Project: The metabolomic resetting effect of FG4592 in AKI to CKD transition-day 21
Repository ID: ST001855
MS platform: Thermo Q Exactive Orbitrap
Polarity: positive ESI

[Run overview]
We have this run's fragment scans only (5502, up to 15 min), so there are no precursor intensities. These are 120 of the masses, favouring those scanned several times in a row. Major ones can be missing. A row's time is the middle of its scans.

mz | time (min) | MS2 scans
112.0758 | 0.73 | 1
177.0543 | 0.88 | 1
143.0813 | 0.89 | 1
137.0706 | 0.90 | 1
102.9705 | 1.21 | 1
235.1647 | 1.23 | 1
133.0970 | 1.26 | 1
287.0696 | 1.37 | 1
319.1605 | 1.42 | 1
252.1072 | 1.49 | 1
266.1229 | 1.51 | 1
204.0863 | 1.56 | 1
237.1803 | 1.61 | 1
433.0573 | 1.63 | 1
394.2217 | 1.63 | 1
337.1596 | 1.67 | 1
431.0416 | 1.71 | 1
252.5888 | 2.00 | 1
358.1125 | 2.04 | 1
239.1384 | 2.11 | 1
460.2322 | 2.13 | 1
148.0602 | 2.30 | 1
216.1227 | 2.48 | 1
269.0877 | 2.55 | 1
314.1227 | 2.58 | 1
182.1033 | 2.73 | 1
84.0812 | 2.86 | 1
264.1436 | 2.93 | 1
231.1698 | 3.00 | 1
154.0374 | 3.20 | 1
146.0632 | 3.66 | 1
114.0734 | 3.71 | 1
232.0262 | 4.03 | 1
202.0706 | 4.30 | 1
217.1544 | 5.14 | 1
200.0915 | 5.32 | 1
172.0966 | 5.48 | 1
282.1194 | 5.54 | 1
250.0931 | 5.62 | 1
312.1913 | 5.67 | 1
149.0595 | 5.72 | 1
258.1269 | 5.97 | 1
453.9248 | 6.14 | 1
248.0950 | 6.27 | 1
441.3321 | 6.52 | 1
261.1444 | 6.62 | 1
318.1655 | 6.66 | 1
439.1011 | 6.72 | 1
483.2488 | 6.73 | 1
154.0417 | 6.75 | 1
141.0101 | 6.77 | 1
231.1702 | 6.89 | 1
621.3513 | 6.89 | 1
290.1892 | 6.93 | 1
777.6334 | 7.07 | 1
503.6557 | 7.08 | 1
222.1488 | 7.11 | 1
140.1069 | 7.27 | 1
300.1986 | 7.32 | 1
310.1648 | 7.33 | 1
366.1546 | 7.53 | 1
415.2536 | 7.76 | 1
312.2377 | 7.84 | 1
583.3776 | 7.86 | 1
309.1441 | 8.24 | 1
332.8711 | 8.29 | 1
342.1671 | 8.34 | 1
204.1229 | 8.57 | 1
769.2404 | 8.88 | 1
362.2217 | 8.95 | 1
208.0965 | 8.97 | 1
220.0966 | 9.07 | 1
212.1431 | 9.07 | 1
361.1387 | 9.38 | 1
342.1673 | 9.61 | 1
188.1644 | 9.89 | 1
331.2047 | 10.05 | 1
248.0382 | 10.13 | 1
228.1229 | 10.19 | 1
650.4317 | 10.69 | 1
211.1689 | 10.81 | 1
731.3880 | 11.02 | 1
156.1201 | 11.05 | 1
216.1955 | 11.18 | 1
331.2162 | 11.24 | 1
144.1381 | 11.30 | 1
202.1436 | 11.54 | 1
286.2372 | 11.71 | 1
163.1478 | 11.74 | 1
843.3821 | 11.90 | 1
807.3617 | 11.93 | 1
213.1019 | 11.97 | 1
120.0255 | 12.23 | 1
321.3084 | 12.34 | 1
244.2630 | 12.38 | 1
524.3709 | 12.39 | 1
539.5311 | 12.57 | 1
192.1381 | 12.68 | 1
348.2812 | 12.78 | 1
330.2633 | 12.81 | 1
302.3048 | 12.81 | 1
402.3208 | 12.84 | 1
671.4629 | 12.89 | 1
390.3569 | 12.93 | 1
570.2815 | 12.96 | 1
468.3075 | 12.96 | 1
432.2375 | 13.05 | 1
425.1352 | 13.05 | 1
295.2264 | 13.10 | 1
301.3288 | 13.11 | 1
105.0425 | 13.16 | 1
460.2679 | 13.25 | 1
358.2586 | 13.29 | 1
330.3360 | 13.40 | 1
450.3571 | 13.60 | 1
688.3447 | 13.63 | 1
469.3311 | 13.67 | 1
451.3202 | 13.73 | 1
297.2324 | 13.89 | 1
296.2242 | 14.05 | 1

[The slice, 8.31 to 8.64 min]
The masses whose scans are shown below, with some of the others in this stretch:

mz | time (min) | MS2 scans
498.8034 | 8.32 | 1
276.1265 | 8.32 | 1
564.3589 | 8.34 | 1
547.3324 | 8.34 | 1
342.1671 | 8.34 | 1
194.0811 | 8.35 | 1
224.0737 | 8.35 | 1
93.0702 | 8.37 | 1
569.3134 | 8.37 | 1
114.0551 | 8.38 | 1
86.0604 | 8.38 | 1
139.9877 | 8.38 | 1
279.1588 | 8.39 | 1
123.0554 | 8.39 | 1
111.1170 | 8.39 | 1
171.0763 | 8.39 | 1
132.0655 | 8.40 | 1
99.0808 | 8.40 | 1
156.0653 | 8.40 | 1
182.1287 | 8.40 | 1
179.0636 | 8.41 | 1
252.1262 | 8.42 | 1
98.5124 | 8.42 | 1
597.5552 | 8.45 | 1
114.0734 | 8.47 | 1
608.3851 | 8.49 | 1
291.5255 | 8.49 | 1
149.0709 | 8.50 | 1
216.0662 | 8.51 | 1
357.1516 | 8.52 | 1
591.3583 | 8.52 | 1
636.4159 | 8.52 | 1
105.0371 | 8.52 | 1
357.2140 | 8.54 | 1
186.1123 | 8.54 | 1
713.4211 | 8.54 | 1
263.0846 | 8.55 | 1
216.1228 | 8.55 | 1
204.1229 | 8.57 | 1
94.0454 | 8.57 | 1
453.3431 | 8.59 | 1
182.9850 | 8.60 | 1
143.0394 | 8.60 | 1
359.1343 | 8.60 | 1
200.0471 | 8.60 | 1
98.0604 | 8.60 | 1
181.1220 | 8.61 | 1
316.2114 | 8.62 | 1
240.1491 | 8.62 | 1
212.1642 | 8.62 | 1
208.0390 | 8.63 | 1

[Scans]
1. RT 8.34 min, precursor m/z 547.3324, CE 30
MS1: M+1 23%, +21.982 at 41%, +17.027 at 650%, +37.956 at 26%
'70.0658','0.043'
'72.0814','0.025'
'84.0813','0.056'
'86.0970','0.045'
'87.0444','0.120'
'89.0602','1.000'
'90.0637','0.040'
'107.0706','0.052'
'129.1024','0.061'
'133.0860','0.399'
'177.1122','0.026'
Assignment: [M+H]+ of C24H50O13, probably dodecaethylene glycol, OCCOCCOCCOCCOCCOCCOCCOCCOCCOCCOCCOCCO. Confidence 0.82. Likely class: Organooxygen compounds.
Structure candidates for C24H50O13 [M+H]+, most likely first:
- dodecaethylene glycol, OCCOCCOCCOCCOCCOCCOCCOCCOCCOCCOCCOCCO 82%
- not listed 18%
Annotated peaks:
- 87.0444: C4H7O2+
- 89.0602: C4H9O2+ (piece *CCOCCO)
- 107.0706: C4H11O3+ (piece *OCCOCCO)
- 133.0860: C6H13O3+ (piece *CCOCCOCCO)

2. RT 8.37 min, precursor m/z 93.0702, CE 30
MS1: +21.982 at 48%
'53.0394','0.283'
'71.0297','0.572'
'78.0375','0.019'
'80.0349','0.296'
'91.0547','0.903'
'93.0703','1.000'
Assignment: Tentative composition C7H9+. The call may need more than this one scan.

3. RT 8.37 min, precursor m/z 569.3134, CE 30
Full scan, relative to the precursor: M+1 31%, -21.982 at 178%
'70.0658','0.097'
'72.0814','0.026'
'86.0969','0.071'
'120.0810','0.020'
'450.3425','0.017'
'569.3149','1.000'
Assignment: Elutes with scan 1, and together they fit one molecule, C24H50O13, as [M+H]+ there and [M+Na]+ here. Going by this scan only: Fragments with one fitting formula: 120.0810 C8H10N+, 86.0969 C5H12N+, 72.0814 C4H10N+, 70.0658 C4H8N+. Possible markers: 120.0810 (phenylalanine immonium), 86.0969 (leucine or isoleucine immonium), 70.0658 (proline immonium).

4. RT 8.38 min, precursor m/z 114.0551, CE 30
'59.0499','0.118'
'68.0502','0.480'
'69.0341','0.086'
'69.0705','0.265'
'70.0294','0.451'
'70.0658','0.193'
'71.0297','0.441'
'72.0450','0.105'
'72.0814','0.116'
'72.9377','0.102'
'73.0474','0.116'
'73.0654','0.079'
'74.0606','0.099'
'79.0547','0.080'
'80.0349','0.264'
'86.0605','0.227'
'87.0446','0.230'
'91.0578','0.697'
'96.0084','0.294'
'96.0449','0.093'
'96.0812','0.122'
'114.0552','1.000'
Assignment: Likely formula C5H7NO2 ([M+H]+, ion C5H8NO2+). The spectrum may be mixed.

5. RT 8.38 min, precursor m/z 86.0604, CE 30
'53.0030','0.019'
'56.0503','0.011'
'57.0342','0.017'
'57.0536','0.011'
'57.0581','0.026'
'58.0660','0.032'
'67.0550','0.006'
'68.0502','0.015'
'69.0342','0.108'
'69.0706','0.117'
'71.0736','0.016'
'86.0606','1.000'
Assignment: Likely formula C4H7NO ([M+H]+, ion C4H8NO+). Confidence 0.93. The spectrum may be mixed.
Structure candidates, most likely first:
- 2-Pyrrolidinone, OC1=NCCC1 as [M+H]+ 12%
- gamma-Aminobutyric acid, NCCCC(=O)O as [M+H-H2O]+ 4%
- not listed 84%
Annotated peaks:
- 56.0503: C3H6N+
- 57.0342: C3H5O+
- 58.0660: C3H8N+
- 68.0502: C4H6N+
- 69.0342: C4H5O+
- 86.0606: precursor

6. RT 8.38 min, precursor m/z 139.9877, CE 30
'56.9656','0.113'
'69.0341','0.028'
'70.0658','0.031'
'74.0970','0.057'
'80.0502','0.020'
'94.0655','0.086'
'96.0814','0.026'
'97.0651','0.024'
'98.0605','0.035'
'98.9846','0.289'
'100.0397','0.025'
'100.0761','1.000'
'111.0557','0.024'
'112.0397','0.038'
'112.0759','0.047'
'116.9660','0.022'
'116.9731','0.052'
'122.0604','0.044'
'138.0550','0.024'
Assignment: Unknown. The spectrum may be mixed.

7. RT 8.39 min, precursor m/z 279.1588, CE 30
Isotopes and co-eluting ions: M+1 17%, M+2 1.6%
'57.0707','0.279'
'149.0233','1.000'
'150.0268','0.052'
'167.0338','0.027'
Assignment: [M+H]+ of C16H22O4; a weak lead is Dibutyl phthalate, CCCCOC(=O)c1ccccc1C(=O)OCCCC or something close to it. Confidence 0.55. Likely class: Benzene and substituted derivatives.
Annotated peaks:
- 57.0707: C4H9+
- 149.0233: C8H5O3+

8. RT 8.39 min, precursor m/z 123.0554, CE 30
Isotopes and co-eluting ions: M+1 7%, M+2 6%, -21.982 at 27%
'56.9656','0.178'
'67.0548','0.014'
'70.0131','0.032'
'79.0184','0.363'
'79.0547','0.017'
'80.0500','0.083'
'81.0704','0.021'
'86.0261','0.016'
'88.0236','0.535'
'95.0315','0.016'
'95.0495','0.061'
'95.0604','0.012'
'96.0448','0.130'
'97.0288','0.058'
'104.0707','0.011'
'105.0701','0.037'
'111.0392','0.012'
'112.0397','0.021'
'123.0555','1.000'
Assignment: Likely formula C6H6N2O ([M+H]+, ion C6H7N2O+).

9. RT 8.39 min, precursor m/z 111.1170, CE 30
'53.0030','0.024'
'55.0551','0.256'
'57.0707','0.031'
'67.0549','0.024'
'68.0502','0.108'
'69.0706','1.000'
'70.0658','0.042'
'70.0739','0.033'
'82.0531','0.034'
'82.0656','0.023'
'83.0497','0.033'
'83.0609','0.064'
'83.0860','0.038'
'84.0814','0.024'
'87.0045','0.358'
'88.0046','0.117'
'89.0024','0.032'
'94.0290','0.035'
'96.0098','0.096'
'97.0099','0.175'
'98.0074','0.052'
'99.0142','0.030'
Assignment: Tentative composition C8H15+. Confidence 0.83. The spectrum may be mixed.
Annotated peaks:
- 55.0551: C4H7+
- 69.0706: C5H9+

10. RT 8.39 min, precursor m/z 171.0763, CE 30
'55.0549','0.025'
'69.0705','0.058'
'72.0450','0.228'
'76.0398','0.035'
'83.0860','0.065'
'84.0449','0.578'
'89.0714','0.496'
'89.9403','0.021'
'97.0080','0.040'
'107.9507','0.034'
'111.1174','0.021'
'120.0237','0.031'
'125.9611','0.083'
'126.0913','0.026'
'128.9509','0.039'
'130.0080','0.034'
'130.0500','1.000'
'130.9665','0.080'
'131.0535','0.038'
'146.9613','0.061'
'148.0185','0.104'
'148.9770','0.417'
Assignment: Tentatively Aceglutamide, CC(=O)NC(CCC(N)=O)C(=O)O (C7H12N2O4, [M+H-H2O]+). Confidence 0.55. The spectrum may be mixed.
Structure candidates for C7H12N2O4 [M+H-H2O]+, most likely first:
- Aceglutamide, CC(=O)NC(CCC(N)=O)C(=O)O 55%
- not listed 45%
Annotated peaks:
- 69.0705: C5H9+
- 72.0450: C3H6NO+
- 83.0860: C6H11+
- 84.0449: C4H6NO+
- 89.0714: C3H9N2O+
- 130.0500: C5H8NO3+

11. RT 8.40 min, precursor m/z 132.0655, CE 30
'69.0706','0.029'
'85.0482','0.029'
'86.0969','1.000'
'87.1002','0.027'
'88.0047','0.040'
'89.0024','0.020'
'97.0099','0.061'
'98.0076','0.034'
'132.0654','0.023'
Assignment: Tentative composition C5H10NO3+. Much of the strong signal is not assigned to this ion. The spectrum may be mixed.

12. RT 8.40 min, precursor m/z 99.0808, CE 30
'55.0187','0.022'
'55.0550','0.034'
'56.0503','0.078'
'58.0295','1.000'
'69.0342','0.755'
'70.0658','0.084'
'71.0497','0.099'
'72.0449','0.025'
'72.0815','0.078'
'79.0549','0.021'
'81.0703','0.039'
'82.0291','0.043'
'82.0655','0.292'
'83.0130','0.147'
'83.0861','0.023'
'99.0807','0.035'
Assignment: Tentative composition C6H11O+. Much of the strong signal is not assigned to this ion. The spectrum may be mixed.

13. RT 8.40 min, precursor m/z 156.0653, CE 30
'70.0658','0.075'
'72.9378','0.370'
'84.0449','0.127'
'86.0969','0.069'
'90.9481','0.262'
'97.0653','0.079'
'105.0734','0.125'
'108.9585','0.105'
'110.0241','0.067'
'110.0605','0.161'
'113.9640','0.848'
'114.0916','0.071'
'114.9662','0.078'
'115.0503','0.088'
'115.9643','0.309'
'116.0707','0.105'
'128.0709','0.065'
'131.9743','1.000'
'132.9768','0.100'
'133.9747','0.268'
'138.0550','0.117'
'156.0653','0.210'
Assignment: Tentative composition C7H10NO3+. The call may need more than this one scan. Much of the strong signal is not assigned to this ion. The spectrum may be mixed.

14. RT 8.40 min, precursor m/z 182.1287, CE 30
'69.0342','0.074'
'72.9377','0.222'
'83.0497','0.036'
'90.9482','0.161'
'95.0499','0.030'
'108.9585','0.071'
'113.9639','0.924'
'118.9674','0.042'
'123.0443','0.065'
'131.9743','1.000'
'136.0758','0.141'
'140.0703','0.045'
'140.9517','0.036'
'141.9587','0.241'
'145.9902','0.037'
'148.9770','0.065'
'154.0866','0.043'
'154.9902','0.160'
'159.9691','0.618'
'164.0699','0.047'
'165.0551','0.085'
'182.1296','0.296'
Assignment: Tentative composition C9H16N3O+. Another ion of the same compound would help confirm this. Much of the strong signal is not assigned to this ion. The spectrum may be mixed.

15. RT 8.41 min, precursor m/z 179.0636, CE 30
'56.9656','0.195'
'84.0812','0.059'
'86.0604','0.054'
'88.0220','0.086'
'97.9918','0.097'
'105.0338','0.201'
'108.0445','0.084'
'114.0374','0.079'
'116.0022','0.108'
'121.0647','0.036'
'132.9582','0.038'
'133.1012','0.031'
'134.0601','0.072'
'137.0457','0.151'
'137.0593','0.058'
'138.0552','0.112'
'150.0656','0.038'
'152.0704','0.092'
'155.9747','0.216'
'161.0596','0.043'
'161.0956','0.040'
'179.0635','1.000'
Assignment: No annotation. The spectrum may be mixed.

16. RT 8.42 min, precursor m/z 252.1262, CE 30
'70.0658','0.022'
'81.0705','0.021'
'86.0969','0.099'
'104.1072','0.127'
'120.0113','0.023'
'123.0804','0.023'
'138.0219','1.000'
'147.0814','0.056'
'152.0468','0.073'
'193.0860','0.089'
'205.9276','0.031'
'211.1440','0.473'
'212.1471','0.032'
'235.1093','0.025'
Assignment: Fragments with one fitting formula: 104.1072 C5H14NO+, 86.0969 C5H12N+.

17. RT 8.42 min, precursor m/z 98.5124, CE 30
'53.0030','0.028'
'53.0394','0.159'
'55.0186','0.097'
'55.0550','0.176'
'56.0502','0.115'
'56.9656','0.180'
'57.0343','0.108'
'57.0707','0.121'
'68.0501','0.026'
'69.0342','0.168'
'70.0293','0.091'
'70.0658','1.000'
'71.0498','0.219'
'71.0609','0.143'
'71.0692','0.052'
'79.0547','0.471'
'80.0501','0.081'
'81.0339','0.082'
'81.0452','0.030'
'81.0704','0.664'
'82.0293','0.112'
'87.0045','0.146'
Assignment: No annotation. The spectrum may be mixed.

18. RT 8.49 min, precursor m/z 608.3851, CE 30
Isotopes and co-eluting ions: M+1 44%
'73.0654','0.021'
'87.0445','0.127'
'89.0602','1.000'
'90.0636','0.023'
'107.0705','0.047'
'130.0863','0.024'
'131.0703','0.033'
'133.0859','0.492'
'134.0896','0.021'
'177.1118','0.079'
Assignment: C26H54O14, [M+NH4]+: HO-PEG13-OH or an isomer (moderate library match). OCCOCCOCCOCCOCCOCCOCCOCCOCCOCCOCCOCCOCCO.
Annotated peaks:
- 73.0654: C4H9O+
- 87.0445: C4H7O2+
- 89.0602: C4H9O2+
- 133.0859: C6H13O3+
- 177.1118: C8H17O4+

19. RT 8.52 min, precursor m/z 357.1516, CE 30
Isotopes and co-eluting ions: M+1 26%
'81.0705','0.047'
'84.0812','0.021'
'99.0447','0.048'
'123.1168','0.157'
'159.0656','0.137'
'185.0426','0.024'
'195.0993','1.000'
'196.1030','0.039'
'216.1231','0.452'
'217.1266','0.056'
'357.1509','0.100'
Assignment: Likely formula C15H26O8 ([M+Na]+, ion C15H26NaO8+). Confidence 0.98.
Annotated peaks:
- 81.0705: C6H9+
- 99.0447: C5H7O2+
- 123.1168: C9H15+
- 159.0656: C7H11O4+
- 195.0993: C9H16NaO3+
- 357.1509: precursor

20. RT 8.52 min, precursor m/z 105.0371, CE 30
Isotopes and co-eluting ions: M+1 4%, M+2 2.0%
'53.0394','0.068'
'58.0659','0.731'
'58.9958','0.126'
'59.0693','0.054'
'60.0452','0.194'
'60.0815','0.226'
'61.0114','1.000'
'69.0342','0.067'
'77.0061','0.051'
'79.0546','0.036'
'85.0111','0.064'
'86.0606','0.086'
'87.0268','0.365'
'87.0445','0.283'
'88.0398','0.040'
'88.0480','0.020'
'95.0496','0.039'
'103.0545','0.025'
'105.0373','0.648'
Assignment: Likely formula C4H8OS ([M+H]+, ion C4H9OS+). Confidence 0.91.
Structure candidates, most likely first:
- Thiodiglycol, OCCSCCO as [M+H-H2O]+ 9%
- 1,4-Oxathiane, C1CSCCO1 as [M+H]+ 6%
- tetrahydrothiophene 1-oxide, O=S1CCCC1 as [M+H]+ 4%
- not listed 81%
Annotated peaks:
- 53.0394: C4H5+
- 58.9958: C2H3S+
- 61.0114: C2H5S+
- 69.0342: C4H5O+
- 77.0061: C2H5OS+
- 87.0268: C4H7S+
- 105.0373: precursor

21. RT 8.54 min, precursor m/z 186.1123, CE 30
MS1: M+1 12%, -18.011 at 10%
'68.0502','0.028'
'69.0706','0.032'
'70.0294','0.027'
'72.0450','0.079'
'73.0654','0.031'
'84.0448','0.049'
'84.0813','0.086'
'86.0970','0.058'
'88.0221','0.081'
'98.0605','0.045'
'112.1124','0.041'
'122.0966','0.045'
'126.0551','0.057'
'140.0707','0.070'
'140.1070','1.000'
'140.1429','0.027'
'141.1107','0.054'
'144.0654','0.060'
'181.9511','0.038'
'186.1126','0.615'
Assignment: Ion formula C9H16NO3+; adduct and structure open. Confidence 0.99.
Annotated peaks:
- 72.0450: C3H6NO+
- 84.0448: C4H6NO+
- 84.0813: C5H10N+
- 86.0970: C5H12N+
- 98.0605: C5H8NO+
- 112.1124: C7H14N+
- 122.0966: C8H12N+
- 126.0551: C6H8NO2+
- 140.0707: C7H10NO2+
- 140.1070: C8H14NO+
- 144.0654: C6H10NO3+
- 186.1126: precursor

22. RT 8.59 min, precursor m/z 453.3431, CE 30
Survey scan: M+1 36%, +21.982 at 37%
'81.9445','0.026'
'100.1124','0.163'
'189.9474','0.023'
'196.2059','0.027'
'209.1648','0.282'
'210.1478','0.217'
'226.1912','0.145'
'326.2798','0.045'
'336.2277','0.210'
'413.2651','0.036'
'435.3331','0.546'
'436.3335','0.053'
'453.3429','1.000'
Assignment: Ion formula C24H45N4O4+; adduct and structure open. Confidence 1.00. Likely class: Lactams.
Annotated peaks:
- 100.1124: C6H14N+
- 196.2059: C13H26N+
- 209.1648: C12H21N2O+
- 210.1478: C10H18N4O+•
- 226.1912: C12H24N3O+
- 326.2798: C18H36N3O2+
- 336.2277: C18H30N3O3+
- 435.3331: C24H43N4O3+
- 453.3429: precursor

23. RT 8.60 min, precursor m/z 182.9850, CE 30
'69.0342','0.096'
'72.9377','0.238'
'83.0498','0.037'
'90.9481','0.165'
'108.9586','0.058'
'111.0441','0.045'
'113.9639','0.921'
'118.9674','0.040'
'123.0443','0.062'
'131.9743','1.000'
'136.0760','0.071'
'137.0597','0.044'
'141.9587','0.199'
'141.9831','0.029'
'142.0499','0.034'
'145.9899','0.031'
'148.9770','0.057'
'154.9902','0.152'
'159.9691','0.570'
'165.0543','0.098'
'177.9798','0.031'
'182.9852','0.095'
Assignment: Likely inorganic or metal-containing ion. Confidence 0.80.

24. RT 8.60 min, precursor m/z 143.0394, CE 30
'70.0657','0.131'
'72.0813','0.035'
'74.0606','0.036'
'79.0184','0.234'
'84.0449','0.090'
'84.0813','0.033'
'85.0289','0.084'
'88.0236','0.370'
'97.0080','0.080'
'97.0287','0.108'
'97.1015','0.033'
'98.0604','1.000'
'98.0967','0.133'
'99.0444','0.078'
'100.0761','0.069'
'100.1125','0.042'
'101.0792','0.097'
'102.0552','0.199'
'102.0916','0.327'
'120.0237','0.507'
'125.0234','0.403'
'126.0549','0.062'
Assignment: Fragments with one fitting formula: 98.0604 C5H8NO+, 84.0449 C4H6NO+, 70.0657 C4H8N+. The spectrum may be mixed.

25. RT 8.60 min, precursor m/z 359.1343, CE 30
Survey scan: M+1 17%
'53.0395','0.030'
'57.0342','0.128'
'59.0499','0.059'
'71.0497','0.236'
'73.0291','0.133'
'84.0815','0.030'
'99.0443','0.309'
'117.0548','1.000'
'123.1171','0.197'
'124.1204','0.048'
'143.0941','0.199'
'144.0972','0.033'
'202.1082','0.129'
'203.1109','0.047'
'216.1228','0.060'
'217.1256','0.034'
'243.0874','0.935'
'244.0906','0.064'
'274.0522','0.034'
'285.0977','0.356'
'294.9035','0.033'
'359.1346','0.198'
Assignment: Likely formula C17H18N4O5 ([M+H]+, ion C17H19N4O5+). Confidence 0.74.
Structure candidates, most likely first:
- CC(=O)C(O)C(O)Cn1c2nc(=O)[nH]c(=O)c-2nc2cc(C)c(C)cc21 as [M+H]+ 16%
- Cc1cc2nc3c(=O)[nH]c(=O)nc-3n(CC3OCC(O)C3O)c2cc1C as [M+H]+ 15%
- Riboflavin, Cc1cc2nc3c(=O)[nH]c(=O)nc-3n(CC(O)C(O)C(O)CO)c2cc1C as [M+H-H2O]+ 5%
- Cc1cc2nc3c(=O)[nH]c(=O)nc-3n(CC(O)C3COCO3)c2cc1C as [M+H]+ 4%
- not listed 60%
Annotated peaks:
- 57.0342: C3H5O+
- 59.0499: C3H7O+
- 71.0497: C4H7O+
- 73.0291: C3H5O2+
- 99.0443: C5H7O2+
- 117.0548: C5H9O3+
- 123.1171: C9H15+
- 243.0874: C12H11N4O2+
- 285.0977: C14H13N4O3+
- 359.1346: precursor

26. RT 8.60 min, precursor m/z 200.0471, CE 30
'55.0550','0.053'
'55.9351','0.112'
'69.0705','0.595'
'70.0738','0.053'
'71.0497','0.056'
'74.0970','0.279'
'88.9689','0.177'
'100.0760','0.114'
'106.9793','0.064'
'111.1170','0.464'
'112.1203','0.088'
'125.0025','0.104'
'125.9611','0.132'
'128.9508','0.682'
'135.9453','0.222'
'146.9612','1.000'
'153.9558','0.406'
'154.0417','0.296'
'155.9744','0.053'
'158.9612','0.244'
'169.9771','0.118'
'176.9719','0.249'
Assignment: Likely formula C9H10ClNO2 ([M+H]+, ion C9H11ClNO2+). Much of the strong signal is not assigned to this ion. The spectrum may be mixed.

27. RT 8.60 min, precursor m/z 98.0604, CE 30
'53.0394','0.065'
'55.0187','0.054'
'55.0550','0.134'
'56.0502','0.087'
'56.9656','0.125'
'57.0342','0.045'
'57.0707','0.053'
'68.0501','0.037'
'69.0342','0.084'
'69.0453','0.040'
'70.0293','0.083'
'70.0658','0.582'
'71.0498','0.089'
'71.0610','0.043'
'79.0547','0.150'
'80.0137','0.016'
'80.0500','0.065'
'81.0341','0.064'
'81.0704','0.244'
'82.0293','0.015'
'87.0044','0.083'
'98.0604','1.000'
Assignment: Tentative composition C5H8NO+. Confidence 0.66. The spectrum may be mixed.
Annotated peaks:
- 53.0394: C4H5+
- 55.0187: C3H3O+
- 55.0550: C4H7+
- 56.0502: C3H6N+
- 57.0342: C3H5O+
- 68.0501: C4H6N+
- 69.0342: C4H5O+
- 70.0293: C3H4NO+
- 70.0658: C4H8N+
- 71.0498: C4H7O+
- 80.0500: C5H6N+
- 81.0341: C5H5O+
- 98.0604: precursor

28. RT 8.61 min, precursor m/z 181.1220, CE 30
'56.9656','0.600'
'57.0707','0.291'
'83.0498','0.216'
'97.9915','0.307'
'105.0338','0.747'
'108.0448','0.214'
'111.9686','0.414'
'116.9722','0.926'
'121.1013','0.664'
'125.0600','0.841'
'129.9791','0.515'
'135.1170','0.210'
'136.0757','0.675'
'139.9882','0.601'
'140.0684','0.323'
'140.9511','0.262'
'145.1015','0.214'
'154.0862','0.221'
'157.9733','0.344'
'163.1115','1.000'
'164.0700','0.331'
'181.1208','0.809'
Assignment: Losses from the precursor: H2O to 163.1115, C4H8 to 125.0600, C2H4O2 to 121.1013. Fragments with one fitting formula: 136.0757 C8H10NO+, 135.1170 C10H15+, 125.0600 C7H9O2+, 121.1013 C9H13+, 108.0448 C6H6NO+, 83.0498 C5H7O+. Possible markers: 136.0757 (tyrosine immonium). The spectrum may be mixed.

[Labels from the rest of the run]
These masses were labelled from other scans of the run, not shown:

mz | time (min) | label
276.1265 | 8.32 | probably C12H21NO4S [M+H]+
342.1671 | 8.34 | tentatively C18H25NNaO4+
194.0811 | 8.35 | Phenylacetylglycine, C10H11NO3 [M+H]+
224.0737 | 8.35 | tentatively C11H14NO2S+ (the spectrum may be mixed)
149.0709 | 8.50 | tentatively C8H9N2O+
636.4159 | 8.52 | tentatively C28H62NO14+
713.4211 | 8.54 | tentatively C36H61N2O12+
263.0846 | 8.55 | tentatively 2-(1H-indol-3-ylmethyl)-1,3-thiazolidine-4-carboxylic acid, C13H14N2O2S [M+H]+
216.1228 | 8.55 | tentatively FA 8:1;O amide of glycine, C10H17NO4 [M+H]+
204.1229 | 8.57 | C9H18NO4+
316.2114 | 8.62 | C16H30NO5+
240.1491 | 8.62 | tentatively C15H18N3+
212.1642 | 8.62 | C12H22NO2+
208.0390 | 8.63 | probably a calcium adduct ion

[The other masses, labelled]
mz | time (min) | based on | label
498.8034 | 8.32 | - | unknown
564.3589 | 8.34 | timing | probably [M+NH4]+ of the molecule that gives 547.3324 (likely dodecaethylene glycol), usually a lab contaminant
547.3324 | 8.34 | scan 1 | likely dodecaethylene glycol, C24H50O13 [M+H]+, usually a lab contaminant
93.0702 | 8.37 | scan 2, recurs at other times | tentatively C7H9+ (perhaps background, or a peak's tail)
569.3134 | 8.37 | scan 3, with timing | probably [M+Na]+ of the molecule that gives 547.3324 (likely dodecaethylene glycol), usually a lab contaminant
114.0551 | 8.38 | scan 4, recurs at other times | probably C5H7NO2 [M+H]+ (the spectrum may be mixed) (perhaps background, or a peak's tail)
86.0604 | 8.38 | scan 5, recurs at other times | probably C4H7NO [M+H]+ (the spectrum may be mixed) (perhaps background, or a peak's tail)
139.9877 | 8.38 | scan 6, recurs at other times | unknown (perhaps background, or a peak's tail)
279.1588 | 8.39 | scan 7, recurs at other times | tentatively Dibutyl phthalate or an isomer, C16H22O4 [M+H]+, usually a lab contaminant (perhaps background, or a peak's tail)
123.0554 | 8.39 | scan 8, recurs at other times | probably C6H6N2O [M+H]+ (perhaps background, or a peak's tail)
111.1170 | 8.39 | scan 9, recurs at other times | tentatively C8H15+ (the spectrum may be mixed) (perhaps background, or a peak's tail)
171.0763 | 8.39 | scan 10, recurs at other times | tentatively Aceglutamide, C7H12N2O4 [M+H-H2O]+ (the spectrum may be mixed) (perhaps background, or a peak's tail)
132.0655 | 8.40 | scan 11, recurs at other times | tentatively C5H10NO3+ (the spectrum may be mixed) (perhaps background, or a peak's tail)
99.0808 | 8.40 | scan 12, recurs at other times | tentatively C6H11O+ (the spectrum may be mixed) (perhaps background, or a peak's tail)
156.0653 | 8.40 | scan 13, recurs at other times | tentatively C7H10NO3+ (the spectrum may be mixed) (perhaps background, or a peak's tail)
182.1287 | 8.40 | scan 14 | tentatively C9H16N3O+ (the spectrum may be mixed)
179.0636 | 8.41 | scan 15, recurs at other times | unknown (perhaps background, or a peak's tail)
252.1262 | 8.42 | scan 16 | unknown
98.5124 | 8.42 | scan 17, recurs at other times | unknown (perhaps background, or a peak's tail)
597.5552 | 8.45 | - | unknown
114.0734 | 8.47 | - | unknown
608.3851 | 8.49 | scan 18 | tentatively HO-PEG13-OH or an isomer, C26H54O14 [M+NH4]+, usually a lab contaminant
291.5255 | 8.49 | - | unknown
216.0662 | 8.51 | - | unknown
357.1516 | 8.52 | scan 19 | probably C15H26O8 [M+Na]+
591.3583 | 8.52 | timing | probably [M+H]+ of the molecule that gives 608.3851 (tentatively HO-PEG13-OH or an isomer), usually a lab contaminant
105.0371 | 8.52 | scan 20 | probably C4H8OS [M+H]+
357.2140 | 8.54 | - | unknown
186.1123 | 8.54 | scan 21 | C9H16NO3+
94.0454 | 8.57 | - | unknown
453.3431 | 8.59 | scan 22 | C24H45N4O4+
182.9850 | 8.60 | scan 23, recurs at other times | probably an inorganic or metal-containing ion (perhaps background, or a peak's tail)
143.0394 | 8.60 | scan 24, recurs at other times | unknown (perhaps background, or a peak's tail)
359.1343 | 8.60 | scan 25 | probably C17H18N4O5 [M+H]+
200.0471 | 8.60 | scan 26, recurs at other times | probably C9H10ClNO2 [M+H]+ (the spectrum may be mixed) (perhaps background, or a peak's tail)
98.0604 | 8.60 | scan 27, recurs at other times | tentatively C5H8NO+ (the spectrum may be mixed) (perhaps background, or a peak's tail)
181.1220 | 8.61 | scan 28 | unknown

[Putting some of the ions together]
- At 8.34 min, 3 masses probably come from one molecule, likely dodecaethylene glycol (C24H50O13), usually a lab contaminant: 547.3324 [M+H]+, 569.3134 [M+Na]+ and 564.3589 [M+NH4]+.
- At 8.49 min, 2 masses probably come from one molecule, tentatively HO-PEG13-OH or an isomer (C26H54O14), usually a lab contaminant: 608.3851 [M+NH4]+ and 591.3583 [M+H]+.